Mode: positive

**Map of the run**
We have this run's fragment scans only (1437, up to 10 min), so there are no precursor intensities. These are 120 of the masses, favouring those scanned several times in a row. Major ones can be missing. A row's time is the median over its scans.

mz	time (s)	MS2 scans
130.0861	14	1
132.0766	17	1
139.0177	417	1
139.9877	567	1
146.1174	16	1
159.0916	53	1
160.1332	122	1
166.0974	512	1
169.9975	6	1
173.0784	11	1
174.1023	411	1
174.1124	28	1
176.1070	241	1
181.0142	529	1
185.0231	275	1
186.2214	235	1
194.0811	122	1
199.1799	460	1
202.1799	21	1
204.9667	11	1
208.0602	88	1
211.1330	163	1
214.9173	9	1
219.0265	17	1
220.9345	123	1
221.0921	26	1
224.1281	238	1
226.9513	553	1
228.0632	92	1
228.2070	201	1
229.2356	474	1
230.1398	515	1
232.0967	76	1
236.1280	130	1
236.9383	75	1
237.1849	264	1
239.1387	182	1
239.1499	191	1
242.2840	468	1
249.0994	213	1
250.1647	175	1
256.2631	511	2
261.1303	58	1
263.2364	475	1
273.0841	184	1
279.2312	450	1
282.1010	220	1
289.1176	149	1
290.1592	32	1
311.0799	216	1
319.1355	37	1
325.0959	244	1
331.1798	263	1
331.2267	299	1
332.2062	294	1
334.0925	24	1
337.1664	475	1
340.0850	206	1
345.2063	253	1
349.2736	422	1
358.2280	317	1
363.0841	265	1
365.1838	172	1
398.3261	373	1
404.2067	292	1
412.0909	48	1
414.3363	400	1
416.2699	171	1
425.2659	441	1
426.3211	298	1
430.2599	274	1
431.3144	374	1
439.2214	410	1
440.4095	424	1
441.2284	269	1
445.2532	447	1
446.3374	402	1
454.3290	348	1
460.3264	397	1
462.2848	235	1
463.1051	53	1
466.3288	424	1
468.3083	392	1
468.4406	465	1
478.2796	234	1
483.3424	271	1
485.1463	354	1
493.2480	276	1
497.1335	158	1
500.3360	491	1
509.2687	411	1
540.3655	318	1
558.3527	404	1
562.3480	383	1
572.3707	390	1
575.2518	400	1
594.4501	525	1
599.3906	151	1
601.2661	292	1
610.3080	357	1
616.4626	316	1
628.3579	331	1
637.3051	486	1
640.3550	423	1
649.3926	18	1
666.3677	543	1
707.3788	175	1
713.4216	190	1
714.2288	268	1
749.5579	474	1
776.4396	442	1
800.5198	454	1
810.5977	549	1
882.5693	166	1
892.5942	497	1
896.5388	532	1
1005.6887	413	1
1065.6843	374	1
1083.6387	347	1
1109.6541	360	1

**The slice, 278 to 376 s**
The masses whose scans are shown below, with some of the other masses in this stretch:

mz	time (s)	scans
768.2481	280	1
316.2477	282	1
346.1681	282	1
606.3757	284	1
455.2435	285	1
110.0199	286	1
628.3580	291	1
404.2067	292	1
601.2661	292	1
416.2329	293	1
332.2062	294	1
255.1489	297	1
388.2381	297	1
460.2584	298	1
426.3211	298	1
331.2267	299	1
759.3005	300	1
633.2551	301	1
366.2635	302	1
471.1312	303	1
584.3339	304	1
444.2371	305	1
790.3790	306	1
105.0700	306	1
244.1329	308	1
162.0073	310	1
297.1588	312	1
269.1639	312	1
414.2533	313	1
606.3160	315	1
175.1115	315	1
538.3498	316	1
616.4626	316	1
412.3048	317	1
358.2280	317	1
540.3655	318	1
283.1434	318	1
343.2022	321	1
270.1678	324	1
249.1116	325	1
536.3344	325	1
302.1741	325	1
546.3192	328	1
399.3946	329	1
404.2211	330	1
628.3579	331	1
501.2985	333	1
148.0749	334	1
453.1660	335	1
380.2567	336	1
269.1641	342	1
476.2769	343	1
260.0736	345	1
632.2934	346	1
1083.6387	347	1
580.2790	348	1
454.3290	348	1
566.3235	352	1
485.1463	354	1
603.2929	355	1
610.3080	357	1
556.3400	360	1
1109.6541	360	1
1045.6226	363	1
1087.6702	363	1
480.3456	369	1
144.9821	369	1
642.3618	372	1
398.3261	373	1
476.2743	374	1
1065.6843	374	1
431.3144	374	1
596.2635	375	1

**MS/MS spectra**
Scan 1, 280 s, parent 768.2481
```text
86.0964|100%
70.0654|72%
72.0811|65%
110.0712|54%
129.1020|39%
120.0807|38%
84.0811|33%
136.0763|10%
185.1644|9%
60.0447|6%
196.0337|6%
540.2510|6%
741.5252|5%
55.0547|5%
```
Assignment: By mass alone: 136.0763 C8H10NO+, 129.1020 C6H13N2O+, 120.0807 C8H10N+, 110.0712 C5H8N3+, 86.0964 C5H12N+, 84.0811 C5H10N+, 72.0811 C4H10N+, 70.0654 C4H8N+, 60.0447 C2H6NO+, 55.0547 C4H7+. Possible markers: 120.0807 (phenylalanine immonium), 110.0712 (histidine immonium), 86.0964 (leucine or isoleucine immonium).

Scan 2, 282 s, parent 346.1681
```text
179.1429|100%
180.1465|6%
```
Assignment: Ion formula C16H28NO5S+; adduct and structure open.
Assigned peaks:
179.1429 = C12H19O+

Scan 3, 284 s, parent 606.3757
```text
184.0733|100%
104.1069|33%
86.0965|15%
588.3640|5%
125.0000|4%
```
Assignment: Candidate ion formulas, none certain: C30H57NO9P+, score 0.82; C35H53NNaO6+, score 0.11. If right, neutral C30H56NO9P, [M+H]+. Under C30H57NO9P+: assigned ions: 588.3640 C30H55NO8P+, 184.0733 C5H15NO4P+, 125.0000 C2H6O4P+, 104.1069 C5H14NO+, 86.0965 C5H12N+.

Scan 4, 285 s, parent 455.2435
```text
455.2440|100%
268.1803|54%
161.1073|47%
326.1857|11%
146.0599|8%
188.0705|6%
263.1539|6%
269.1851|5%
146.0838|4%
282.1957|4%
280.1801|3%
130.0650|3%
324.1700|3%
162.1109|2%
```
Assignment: Ion C28H31N4O2+, likely [M+H]+ of C28H30N4O2; structure open.
Assigned peaks:
455.2440 = precursor
326.1857 = C19H24N3O2+
324.1700 = C19H22N3O2+
282.1957 = C18H24N3+
280.1801 = C18H22N3+
268.1803 = C17H22N3+
263.1539 = C18H19N2+
188.0705 = C11H10NO2+
161.1073 = C10H13N2+
146.0599 = C9H8NO+
130.0650 = C9H8N+

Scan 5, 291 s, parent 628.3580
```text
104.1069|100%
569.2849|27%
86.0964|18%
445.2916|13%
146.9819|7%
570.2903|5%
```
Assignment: A weak lead: PC 22:2;O, C30H56NO9P, [M+Na]+.
Assigned peaks:
569.2849 = C27H47NaO9P+
146.9819 = C2H5NaO4P+
104.1069 = C5H14NO+
86.0964 = C5H12N+

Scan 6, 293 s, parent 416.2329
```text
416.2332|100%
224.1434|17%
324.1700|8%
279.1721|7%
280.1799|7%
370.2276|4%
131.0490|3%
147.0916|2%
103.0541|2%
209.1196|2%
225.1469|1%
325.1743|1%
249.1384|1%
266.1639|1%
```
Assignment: Ion C26H30N3O2+, likely [M+H]+ of C26H29N3O2; structure open.
Assigned peaks:
416.2332 = precursor
370.2276 = C25H28N3+
324.1700 = C19H22N3O2+
280.1799 = C18H22N3+
279.1721 = C18H21N3+•
249.1384 = C17H17N2+
224.1434 = C16H18N+
147.0916 = C9H11N2+
131.0490 = C9H7O+
103.0541 = C8H7+

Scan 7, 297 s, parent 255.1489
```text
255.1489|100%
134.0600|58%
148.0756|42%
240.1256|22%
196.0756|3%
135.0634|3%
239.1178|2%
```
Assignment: [M+H]+ of C16H18N2O; best candidate, uncertain: N,N-dimethyl-4-[4-(methylamino)benzoyl]aniline, CNc1ccc(C(=O)c2ccc(N(C)C)cc2)cc1.
Assigned peaks:
255.1489 = precursor
240.1256 = C15H16N2O+•
239.1178 = C15H15N2O+
196.0756 = C13H10NO+
148.0756 = C9H10NO+
134.0600 = C8H8NO+
Chance of each structure for C16H18N2O [M+H]+:
N,N-dimethyl-4-[4-(methylamino)benzoyl]aniline, CNc1ccc(C(=O)c2ccc(N(C)C)cc2)cc1 0.64
none of these 0.36

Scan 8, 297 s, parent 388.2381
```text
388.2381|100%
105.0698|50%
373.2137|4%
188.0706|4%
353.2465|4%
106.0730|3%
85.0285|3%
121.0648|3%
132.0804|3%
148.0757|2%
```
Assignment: Ion C25H30N3O+, likely [M+H]+ of C25H29N3O; structure open.
Assigned peaks:
388.2381 = precursor
148.0757 = C9H10NO+
132.0804 = C9H10N+
121.0648 = C8H9O+
105.0698 = C8H9+

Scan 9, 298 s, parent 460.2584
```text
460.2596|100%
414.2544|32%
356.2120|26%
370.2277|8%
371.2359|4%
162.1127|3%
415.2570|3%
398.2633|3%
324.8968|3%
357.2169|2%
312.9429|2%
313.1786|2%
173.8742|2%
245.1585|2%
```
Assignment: Tentative composition C28H34N3O3+.
Assigned peaks:
460.2596 = precursor
414.2544 = C27H32N3O+
371.2359 = C27H31O+
370.2277 = C25H28N3+
356.2120 = C24H26N3+
162.1127 = C7H16NO3+

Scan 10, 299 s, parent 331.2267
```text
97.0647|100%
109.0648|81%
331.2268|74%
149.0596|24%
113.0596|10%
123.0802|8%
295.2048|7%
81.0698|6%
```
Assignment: Formula C21H30O3, ion [M+H]+. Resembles 21-hydroxyprogesterone64-85-7 (CC12CCC(=O)C=C1CCC1C2CCC2(C)C(C(=O)CO)CCC12) but not peak for peak; possibly an isomer.
Assigned peaks:
331.2268 = precursor
295.2048 = C21H27O+
123.0802 = C8H11O+
109.0648 = C7H9O+
97.0647 = C6H9O+
81.0698 = C6H9+

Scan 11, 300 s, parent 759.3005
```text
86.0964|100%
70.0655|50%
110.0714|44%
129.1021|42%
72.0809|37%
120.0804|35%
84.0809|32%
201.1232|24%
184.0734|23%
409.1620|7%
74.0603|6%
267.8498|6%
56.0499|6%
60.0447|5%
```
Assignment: By mass alone: 129.1021 C6H13N2O+, 120.0804 C8H10N+, 110.0714 C5H8N3+, 86.0964 C5H12N+, 84.0809 C5H10N+, 74.0603 C3H8NO+, 72.0809 C4H10N+, 70.0655 C4H8N+, 60.0447 C2H6NO+, 56.0499 C3H6N+. Possible markers: 120.0804 (phenylalanine immonium), 110.0714 (histidine immonium), 84.0809 (lysine or pipecolate immonium).

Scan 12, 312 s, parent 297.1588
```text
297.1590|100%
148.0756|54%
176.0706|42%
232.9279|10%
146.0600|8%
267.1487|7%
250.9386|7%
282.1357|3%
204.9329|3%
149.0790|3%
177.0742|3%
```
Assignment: Ion C18H21N2O2+, likely [M+H]+ of C18H20N2O2; structure open.
Assigned peaks:
297.1590 = precursor
267.1487 = C17H19N2O+
176.0706 = C10H10NO2+
148.0756 = C9H10NO+
146.0600 = C9H8NO+

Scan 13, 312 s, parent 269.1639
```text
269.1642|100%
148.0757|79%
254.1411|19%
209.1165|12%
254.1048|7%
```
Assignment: Likely Michler`s ketone, CN(C)c1ccc(C(=O)c2ccc(N(C)C)cc2)cc1 or a close isomer (C17H20N2O, [M+H]+). Likely class: Benzene and substituted derivatives.
Assigned peaks:
269.1642 = precursor
254.1411 = C16H18N2O+•
148.0757 = C9H10NO+
Chance of each structure for C17H20N2O [M+H]+:
Michler`s ketone, CN(C)c1ccc(C(=O)c2ccc(N(C)C)cc2)cc1 0.47
none of these 0.53

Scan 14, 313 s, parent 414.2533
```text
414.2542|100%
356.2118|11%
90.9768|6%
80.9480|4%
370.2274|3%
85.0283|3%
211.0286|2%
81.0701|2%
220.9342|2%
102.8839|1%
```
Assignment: By mass alone: 85.0283 C4H5O2+, 81.0701 C6H9+.

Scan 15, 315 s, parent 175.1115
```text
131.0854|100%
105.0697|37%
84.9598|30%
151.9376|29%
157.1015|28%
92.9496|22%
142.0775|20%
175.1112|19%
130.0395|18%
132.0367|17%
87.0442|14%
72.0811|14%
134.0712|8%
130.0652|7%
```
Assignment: Ion formula C12H15O+; adduct and structure open.
Assigned peaks:
175.1112 = precursor
157.1015 = C12H13+
142.0775 = C11H10+•
131.0854 = C10H11+
105.0697 = C8H9+

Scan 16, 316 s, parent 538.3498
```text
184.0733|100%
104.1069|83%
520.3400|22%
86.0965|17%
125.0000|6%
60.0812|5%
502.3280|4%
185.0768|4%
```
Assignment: Lipid LPC 18:1;O (C26H52NO8P, [M+H]+); chains and positions are not fixed.
Assigned peaks:
520.3400 = C26H51NO7P+
502.3280 = C26H49NO6P+
184.0733 = C5H15NO4P+
125.0000 = C2H6O4P+
104.1069 = C5H14NO+
86.0965 = C5H12N+
60.0812 = C3H10N+

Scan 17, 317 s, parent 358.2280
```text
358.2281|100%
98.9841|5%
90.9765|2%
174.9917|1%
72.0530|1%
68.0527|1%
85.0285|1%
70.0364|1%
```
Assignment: Tentative composition C24H28N3+. A better scan would help confirm this.

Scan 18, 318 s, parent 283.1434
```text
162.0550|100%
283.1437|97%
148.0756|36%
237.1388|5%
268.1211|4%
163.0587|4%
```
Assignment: Ion C17H19N2O2+, likely [M+H]+ of C17H18N2O2; structure open. Likely class: Benzene and substituted derivatives.
Assigned peaks:
283.1437 = precursor
237.1388 = C16H17N2+
162.0550 = C9H8NO2+
148.0756 = C9H10NO+
Chance of each structure for C17H18N2O2 [M+H]+:
N-[4-[4-(dimethylamino)benzoyl]phenyl]acetamide, CC(=O)Nc1ccc(C(=O)c2ccc(N(C)C)cc2)cc1 0.33
none of these 0.67

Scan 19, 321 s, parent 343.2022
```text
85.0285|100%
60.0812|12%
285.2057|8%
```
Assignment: By mass alone: 85.0285 C4H5O2+, 60.0812 C3H10N+. Possible markers: 85.0285 (the acylcarnitine marker). Candidate ion formulas, none certain: C20H27N2O3+, score 0.34.

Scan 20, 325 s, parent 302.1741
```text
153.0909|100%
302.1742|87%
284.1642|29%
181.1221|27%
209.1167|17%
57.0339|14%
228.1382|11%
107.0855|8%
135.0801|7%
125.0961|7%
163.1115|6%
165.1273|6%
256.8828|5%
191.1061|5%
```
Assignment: Ion formula C18H24NO3+; adduct and structure open.
Assigned peaks:
302.1742 = precursor
284.1642 = C18H22NO2+
228.1382 = C15H18NO+
209.1167 = C12H17O3+
191.1061 = C12H15O2+
181.1221 = C11H17O2+
165.1273 = C11H17O+
163.1115 = C11H15O+
153.0909 = C9H13O2+
135.0801 = C9H11O+
125.0961 = C8H13O+
107.0855 = C8H11+
57.0339 = C3H5O+

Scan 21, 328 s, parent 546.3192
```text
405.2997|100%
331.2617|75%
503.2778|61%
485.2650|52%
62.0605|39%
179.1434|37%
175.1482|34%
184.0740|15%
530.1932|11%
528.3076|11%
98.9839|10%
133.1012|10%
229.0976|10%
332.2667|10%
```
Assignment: Ion formula C27H49NO8P+; adduct and structure open. Likely class: Glycerophospholipids.
Assigned peaks:
528.3076 = C27H47NO7P+
503.2778 = C25H44O8P+
485.2650 = C25H42O7P+
405.2997 = C25H41O4+
184.0740 = C5H15NO4P+
179.1434 = C12H19O+
175.1482 = C13H19+
133.1012 = C10H13+
98.9839 = H4O4P+
62.0605 = C2H8NO+

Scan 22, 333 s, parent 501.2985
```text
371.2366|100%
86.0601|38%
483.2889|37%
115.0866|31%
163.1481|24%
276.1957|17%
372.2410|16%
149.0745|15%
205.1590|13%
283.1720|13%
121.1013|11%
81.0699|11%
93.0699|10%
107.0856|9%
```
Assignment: Tentative composition C25H45N2O6S+.
Assigned peaks:
483.2889 = C25H43N2O5S+
371.2366 = C19H35N2O3S+
283.1720 = C16H27O2S+
276.1957 = C17H26NO2+
205.1590 = C14H21O+
163.1481 = C12H19+
149.0745 = C5H13N2OS+
121.1013 = C9H13+
115.0866 = C5H11N2O+
107.0856 = C8H11+
93.0699 = C7H9+
86.0601 = C4H8NO+
81.0699 = C6H9+
Chance of each structure for C25H44N2O6S [M+H]+:
CCCCCC=CCC=CCC(O)CC(=O)SCCNC(=O)CCNC(=O)C(O)C(C)(C)CO (in silico) 0.11
none of these 0.89

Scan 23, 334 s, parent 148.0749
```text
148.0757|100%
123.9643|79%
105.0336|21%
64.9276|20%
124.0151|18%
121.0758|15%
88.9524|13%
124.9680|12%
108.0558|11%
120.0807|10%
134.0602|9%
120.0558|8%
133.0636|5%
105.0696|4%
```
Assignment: Neutral losses: CO to 120.0807. By mass alone: 120.0807 C8H10N+, 120.0558 C6H6N3+, 108.0558 C5H6N3+, 105.0696 C8H9+.

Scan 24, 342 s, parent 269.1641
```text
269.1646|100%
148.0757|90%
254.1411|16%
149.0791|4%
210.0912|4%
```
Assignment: [M+H]+, C17H20N2O, CN(C)c1ccc(C(=O)c2ccc(N(C)C)cc2)cc1, Michler`s ketone [level 2].
Assigned peaks:
269.1646 = precursor
254.1411 = C16H18N2O+•
210.0912 = C14H12NO+
148.0757 = C9H10NO+

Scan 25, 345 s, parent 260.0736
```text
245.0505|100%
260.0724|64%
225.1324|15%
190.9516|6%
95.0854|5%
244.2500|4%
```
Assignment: By mass alone: 95.0854 C7H11+. Candidate ion formulas, none certain: C14H14NO2S+, score 0.44.

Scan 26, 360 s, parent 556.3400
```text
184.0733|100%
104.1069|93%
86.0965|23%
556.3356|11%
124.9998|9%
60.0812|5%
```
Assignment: A weak lead: LPC 21:5, C29H50NO7P, [M+H]+.
Assigned peaks:
556.3356 = precursor
184.0733 = C5H15NO4P+
124.9998 = C2H6O4P+
104.1069 = C5H14NO+
86.0965 = C5H12N+
60.0812 = C3H10N+

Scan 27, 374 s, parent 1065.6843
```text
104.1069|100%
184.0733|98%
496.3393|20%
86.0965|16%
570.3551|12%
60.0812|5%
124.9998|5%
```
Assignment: Lipid LPC 18:1 (C26H52NO7P, [2M+Na]+); chains and positions are not fixed. This ion alone may not settle the call.
Assigned peaks:
104.1069 = C5H14NO+
86.0965 = C5H12N+
60.0812 = C3H10N+

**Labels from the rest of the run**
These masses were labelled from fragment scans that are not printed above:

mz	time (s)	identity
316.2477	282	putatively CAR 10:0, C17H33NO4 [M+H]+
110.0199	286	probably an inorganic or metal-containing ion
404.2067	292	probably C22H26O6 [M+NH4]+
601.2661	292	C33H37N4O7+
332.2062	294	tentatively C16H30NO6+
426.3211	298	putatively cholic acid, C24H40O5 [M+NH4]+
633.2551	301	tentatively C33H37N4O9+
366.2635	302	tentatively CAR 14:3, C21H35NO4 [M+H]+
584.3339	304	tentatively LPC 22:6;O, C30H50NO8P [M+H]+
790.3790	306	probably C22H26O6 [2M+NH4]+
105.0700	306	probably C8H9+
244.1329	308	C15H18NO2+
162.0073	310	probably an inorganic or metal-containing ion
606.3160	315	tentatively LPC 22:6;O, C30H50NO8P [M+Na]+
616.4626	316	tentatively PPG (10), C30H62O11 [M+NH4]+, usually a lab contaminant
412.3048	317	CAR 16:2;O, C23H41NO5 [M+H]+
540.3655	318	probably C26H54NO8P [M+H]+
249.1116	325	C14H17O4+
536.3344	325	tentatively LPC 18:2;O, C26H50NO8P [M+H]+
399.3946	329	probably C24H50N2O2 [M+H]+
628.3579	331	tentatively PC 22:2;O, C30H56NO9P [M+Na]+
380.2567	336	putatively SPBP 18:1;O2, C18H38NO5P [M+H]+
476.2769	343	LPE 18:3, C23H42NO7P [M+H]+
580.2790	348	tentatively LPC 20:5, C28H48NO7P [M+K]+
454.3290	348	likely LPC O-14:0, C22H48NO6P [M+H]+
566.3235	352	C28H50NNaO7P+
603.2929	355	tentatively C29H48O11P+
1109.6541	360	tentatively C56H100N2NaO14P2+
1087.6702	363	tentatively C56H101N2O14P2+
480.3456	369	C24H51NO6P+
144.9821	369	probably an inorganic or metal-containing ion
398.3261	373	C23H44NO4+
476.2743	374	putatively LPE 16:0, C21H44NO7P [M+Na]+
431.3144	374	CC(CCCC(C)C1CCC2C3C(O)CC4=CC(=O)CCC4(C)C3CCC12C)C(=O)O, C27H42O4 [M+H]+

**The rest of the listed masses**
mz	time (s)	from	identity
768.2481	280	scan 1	not assigned
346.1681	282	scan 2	C16H28NO5S+
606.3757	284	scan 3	not assigned
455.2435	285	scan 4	probably C28H30N4O2 [M+H]+
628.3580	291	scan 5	tentatively PC 22:2;O, C30H56NO9P [M+Na]+
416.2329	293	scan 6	probably C26H29N3O2 [M+H]+
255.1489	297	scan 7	tentatively N,N-dimethyl-4-[4-(methylamino)benzoyl]aniline, C16H18N2O [M+H]+, usually a lab contaminant
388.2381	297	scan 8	probably C25H29N3O [M+H]+
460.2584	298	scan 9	tentatively C28H34N3O3+
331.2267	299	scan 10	tentatively 21-hydroxyprogesterone64-85-7 or an isomer, C21H30O3 [M+H]+
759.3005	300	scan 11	not assigned
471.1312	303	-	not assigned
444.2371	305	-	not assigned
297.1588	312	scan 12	probably C18H20N2O2 [M+H]+
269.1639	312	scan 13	likely Michler`s ketone or an isomer, C17H20N2O [M+H]+, usually a lab contaminant
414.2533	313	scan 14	not assigned
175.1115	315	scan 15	C12H15O+
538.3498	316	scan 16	LPC 18:1;O, C26H52NO8P [M+H]+
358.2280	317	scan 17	tentatively C24H28N3+
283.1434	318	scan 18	probably C17H18N2O2 [M+H]+
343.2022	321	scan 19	not assigned
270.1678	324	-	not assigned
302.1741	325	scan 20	C18H24NO3+
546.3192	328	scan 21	C27H49NO8P+
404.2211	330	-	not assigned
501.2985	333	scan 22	tentatively C25H45N2O6S+
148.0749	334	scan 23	not assigned
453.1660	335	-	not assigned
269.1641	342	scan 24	putatively Michler`s ketone, C17H20N2O [M+H]+, usually a lab contaminant
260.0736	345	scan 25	not assigned
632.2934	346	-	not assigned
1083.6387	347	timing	probably [2M+H]+ of the molecule that gives 580.2790 (tentatively LPC 20:5)
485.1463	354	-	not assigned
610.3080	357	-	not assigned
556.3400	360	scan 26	tentatively LPC 21:5, C29H50NO7P [M+H]+
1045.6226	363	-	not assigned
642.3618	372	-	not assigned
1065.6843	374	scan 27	likely LPC 18:1, C26H52NO7P [2M+Na]+
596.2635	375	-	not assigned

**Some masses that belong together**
- At 348 s, 2 masses probably come from one molecule, tentatively LPC 20:5 (C28H48NO7P): 580.2790 [M+K]+ and 1083.6387 [2M+H]+.